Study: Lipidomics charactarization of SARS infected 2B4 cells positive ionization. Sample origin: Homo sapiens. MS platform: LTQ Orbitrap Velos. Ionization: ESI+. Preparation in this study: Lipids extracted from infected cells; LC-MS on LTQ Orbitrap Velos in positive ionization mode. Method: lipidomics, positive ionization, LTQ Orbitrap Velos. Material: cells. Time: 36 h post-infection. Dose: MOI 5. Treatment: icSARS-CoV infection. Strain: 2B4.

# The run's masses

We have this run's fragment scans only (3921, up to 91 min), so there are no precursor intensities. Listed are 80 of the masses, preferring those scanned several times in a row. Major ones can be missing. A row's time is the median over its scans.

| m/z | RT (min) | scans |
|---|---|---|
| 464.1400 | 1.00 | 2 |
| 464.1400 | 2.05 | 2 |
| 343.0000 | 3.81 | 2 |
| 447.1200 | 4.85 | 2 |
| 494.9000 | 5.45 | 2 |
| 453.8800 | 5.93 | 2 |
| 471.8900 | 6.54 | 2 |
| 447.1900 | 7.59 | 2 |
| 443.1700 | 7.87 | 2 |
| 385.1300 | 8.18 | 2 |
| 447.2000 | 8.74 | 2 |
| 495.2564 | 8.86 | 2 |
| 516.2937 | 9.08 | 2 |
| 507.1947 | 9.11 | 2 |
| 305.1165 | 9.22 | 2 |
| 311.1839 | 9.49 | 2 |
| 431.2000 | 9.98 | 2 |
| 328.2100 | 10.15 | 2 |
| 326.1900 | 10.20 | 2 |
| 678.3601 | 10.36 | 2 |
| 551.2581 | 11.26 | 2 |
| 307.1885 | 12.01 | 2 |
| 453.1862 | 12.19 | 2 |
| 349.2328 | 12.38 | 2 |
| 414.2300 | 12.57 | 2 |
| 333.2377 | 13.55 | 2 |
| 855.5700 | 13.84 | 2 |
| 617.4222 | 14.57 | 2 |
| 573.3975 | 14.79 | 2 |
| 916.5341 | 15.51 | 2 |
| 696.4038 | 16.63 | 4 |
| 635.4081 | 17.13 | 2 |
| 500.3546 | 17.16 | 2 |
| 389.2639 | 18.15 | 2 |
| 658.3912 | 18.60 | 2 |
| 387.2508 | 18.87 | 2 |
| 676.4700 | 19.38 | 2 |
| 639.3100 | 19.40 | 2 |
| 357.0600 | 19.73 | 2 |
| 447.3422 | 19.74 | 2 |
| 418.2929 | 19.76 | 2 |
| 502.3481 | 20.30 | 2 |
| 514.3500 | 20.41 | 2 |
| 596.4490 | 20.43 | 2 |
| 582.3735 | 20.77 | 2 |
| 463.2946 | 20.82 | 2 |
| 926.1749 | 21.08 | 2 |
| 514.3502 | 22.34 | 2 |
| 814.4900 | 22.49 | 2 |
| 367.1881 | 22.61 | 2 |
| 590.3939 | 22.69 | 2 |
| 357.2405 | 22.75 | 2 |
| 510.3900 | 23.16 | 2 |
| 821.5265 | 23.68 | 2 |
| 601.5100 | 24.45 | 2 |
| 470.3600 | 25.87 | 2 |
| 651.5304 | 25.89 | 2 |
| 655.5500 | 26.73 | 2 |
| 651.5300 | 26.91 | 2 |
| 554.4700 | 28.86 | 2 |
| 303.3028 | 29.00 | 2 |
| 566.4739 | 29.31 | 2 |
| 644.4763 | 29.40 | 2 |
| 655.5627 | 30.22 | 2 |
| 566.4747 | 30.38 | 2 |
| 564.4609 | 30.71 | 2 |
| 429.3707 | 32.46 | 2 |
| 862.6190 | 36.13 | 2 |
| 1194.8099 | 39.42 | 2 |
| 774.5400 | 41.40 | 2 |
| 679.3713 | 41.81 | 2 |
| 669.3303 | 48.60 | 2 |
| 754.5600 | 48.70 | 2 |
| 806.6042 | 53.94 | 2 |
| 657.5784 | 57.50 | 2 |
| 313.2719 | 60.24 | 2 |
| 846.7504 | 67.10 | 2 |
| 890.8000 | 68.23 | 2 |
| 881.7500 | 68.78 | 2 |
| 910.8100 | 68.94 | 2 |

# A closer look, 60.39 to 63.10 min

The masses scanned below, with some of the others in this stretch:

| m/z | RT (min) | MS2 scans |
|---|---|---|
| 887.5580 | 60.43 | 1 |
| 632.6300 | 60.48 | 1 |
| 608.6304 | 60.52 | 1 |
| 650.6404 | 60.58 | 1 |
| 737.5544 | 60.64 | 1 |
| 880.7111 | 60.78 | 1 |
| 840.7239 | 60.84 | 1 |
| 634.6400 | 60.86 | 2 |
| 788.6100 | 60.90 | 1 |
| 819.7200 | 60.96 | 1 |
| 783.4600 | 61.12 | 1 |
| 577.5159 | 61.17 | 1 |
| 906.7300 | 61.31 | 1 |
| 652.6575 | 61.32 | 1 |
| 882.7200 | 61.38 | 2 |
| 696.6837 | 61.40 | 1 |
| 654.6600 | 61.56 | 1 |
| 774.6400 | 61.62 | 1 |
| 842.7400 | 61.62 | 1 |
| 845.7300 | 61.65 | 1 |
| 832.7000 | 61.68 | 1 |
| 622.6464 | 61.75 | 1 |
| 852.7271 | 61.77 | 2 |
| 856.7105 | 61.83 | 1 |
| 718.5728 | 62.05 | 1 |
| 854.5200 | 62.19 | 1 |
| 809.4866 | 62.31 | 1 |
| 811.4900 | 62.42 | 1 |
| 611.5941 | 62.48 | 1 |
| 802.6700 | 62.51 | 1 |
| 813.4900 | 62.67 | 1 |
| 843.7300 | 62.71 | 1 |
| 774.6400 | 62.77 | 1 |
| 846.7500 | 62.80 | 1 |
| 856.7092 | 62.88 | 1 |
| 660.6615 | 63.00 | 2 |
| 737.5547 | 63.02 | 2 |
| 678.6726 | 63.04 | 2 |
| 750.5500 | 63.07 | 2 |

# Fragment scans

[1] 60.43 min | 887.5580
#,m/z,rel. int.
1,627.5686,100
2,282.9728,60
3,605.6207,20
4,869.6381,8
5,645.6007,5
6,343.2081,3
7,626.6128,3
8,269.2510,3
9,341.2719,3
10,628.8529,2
A weak lead: PI 38:4, C47H83O13P, [M+H]+. A better scan would help confirm this. (p = 0.66).
Peak assignments: 605.6207 = C41H81O2+; 627.5686 = C42H75O3+

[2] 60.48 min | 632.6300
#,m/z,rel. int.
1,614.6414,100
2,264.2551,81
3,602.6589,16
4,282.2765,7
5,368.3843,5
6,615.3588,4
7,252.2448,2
Ion formula C42H82NO2+; adduct and structure open. A better scan would help confirm this. Some main peaks are unassigned, so the spectrum may be mixed.

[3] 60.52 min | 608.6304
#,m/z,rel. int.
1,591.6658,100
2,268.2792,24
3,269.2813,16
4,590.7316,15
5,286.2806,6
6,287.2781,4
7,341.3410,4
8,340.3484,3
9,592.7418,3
Ion formula C40H82NO2+; adduct and structure open. A better scan would help confirm this. Some main peaks are unassigned, so the spectrum may be mixed.

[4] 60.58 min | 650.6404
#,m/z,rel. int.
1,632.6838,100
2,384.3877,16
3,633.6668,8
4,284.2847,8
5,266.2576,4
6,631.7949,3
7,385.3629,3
Best ion formula, uncertain: C42H84NO3+. A better scan would help confirm this.

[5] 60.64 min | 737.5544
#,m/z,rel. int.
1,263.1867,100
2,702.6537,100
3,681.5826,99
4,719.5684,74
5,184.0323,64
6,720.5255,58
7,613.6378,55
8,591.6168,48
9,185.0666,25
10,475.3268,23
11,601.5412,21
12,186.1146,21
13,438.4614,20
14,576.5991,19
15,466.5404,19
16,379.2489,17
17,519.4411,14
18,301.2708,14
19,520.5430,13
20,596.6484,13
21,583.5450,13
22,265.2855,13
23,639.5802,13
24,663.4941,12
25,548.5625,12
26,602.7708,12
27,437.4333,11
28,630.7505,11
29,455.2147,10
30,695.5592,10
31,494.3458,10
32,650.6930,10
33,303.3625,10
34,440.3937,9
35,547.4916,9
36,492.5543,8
Best ion formula, uncertain: C42H78N2O6P+. A better scan would help confirm this.

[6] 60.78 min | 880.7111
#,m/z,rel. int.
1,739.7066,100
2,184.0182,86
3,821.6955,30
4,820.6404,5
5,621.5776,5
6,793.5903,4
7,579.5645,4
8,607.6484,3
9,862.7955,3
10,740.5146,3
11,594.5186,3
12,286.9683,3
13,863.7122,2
Best ion formula, uncertain: C52H99NO7P+. (p = 0.51).
Peak assignments: 621.5776 = C40H77O4+; 739.7066 = C47H96O3P+; 821.6955 = C50H96NO5P+•

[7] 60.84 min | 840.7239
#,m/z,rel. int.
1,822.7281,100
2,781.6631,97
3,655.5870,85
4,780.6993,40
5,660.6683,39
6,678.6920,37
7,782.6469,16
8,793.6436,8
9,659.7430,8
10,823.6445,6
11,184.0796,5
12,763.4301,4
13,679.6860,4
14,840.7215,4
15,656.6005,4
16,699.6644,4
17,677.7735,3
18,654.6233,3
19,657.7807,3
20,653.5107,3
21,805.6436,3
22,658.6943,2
Best ion formula, uncertain: C50H98NO8+. Some main peaks are unassigned, so the spectrum may be mixed.

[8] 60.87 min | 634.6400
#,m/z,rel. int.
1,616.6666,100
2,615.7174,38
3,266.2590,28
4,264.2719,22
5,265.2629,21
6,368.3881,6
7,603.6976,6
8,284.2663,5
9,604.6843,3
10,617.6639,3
Likely inorganic or metal-containing ion. A better scan would help confirm this. (p = 0.78)

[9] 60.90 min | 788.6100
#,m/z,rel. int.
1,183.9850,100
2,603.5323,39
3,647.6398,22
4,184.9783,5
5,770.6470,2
Best ion formula, uncertain: C44H87NO8P+. A better scan would help confirm this. Some main peaks are unassigned, so the spectrum may be mixed.

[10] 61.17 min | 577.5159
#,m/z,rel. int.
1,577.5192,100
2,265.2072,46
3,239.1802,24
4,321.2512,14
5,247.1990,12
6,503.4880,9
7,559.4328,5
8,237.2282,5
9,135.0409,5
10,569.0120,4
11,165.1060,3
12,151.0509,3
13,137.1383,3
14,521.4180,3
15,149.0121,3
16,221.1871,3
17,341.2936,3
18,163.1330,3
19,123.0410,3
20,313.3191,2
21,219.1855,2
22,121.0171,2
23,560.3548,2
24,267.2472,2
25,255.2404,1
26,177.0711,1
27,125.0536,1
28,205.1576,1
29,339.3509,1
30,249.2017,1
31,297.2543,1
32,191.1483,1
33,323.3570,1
Ion formula C37H69O4+; adduct and structure open. A better scan would help confirm this.

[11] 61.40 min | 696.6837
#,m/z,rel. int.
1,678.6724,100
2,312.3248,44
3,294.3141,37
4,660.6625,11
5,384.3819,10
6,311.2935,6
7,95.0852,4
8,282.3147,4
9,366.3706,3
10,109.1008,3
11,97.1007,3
Ion C44H90NO4+, likely [M+H]+ of C44H89NO4; structure open. (p = 0.99). Class: Sphingolipids.
Peak assignments: 294.3141 = C20H40N+; 311.2935 = C20H39O2+; 312.3248 = C20H42NO+; 384.3819 = C24H50NO2+; 660.6625 = C44H86NO2+ loss of 2 H2O; 678.6724 = C44H88NO3+ loss of H2O

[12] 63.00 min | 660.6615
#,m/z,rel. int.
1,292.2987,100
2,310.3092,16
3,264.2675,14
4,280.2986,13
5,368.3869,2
Ion formula C44H86NO2+; adduct and structure open. (p = 1.00). Class: Sphingolipids.
Peak assignments: 264.2675 = C18H34N+; 280.2986 = C19H38N+; 292.2987 = C20H38N+; 310.3092 = C20H40NO+

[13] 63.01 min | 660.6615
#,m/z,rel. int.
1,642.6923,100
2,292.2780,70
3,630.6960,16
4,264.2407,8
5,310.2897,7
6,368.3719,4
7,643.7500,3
Best ion formula, uncertain: C44H86NO2+. A better scan would help confirm this. Some main peaks are unassigned, so the spectrum may be mixed.

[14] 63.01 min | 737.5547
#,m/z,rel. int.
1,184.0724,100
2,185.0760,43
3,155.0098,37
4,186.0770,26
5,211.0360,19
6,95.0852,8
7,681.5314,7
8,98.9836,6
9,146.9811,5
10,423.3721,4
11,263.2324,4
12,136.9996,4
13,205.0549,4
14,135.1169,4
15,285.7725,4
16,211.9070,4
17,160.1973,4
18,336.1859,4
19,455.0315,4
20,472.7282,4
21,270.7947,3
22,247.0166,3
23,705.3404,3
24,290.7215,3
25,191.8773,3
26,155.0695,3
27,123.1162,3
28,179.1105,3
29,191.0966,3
Likely the lipid SM 37:5;O2 (C42H77N2O6P, [M+H]+). (p = 0.75).
Peak assignments: 95.0852 = C7H11+; 98.9836 = H4O4P+; 155.0098 = C3H8O5P+; 184.0724 = C5H15NO4P+; 211.0360 = C6H12O6P+; 263.2324 = C13H31N2O3+; 681.5314 = C39H74N2O5P+ loss of C3H4O

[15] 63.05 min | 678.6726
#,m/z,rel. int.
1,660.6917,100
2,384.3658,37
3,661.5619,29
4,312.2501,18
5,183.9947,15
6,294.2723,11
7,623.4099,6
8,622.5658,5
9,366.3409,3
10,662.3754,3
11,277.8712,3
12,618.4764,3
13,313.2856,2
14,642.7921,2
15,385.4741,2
Ion formula C44H88NO3+; adduct and structure open. A better scan would help confirm this.

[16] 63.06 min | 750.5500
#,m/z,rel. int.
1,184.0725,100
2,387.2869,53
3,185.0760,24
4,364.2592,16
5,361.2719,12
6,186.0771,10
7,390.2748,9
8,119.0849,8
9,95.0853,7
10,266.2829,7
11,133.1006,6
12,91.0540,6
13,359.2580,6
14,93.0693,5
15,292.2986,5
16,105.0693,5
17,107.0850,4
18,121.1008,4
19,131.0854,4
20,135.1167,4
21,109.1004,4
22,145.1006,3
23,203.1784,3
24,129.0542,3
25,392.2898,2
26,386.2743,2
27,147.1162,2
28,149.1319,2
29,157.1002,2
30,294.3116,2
Small ions: 133.1006 C10H13+, 119.0849 C9H11+, 95.0853 C7H11+, 93.0693 C7H9+, 91.0540 C7H7+.

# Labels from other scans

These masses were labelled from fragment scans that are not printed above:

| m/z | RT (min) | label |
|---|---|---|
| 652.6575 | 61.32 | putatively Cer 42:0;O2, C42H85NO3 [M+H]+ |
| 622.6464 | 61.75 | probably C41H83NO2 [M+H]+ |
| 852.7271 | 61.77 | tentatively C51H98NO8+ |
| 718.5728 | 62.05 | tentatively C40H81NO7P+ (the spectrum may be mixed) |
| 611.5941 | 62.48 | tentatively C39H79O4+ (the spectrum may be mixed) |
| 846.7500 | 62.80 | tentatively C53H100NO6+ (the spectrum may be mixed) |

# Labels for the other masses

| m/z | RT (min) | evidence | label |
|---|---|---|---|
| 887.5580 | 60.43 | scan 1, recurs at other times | tentatively PI 38:4, C47H83O13P [M+H]+ (perhaps background, or a peak's tail) |
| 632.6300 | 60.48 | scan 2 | probably C42H82NO2+ (the spectrum may be mixed) |
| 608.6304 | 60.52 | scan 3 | probably C40H82NO2+ (the spectrum may be mixed) |
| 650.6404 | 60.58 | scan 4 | tentatively C42H84NO3+ |
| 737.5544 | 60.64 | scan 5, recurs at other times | tentatively C42H78N2O6P+ (perhaps background, or a peak's tail) |
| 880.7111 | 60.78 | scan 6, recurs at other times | tentatively C52H99NO7P+ (perhaps background, or a peak's tail) |
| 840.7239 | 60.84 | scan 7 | tentatively C50H98NO8+ (the spectrum may be mixed) |
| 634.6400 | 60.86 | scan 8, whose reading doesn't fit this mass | not assigned |
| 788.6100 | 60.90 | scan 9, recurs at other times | tentatively C44H87NO8P+ (the spectrum may be mixed) (perhaps background, or a peak's tail) |
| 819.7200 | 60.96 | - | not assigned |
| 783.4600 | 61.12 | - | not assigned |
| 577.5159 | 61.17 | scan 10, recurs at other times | probably C37H69O4+ (perhaps background, or a peak's tail) |
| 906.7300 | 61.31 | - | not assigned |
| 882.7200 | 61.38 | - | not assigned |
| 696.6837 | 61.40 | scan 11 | probably C44H89NO4 [M+H]+ |
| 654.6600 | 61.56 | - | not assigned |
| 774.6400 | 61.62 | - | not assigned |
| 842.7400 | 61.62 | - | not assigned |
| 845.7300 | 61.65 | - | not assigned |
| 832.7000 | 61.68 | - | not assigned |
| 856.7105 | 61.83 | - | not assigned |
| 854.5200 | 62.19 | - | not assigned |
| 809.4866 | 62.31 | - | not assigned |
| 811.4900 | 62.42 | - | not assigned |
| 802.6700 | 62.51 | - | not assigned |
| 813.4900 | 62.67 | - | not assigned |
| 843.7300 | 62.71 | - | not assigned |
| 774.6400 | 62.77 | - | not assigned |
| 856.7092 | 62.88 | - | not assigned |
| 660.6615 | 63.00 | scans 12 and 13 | C44H86NO2+ |
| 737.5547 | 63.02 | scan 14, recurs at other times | likely SM 37:5;O2, C42H77N2O6P [M+H]+ (perhaps background, or a peak's tail) |
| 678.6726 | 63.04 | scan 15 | probably C44H88NO3+ |
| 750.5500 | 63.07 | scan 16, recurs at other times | not assigned (perhaps background, or a peak's tail) |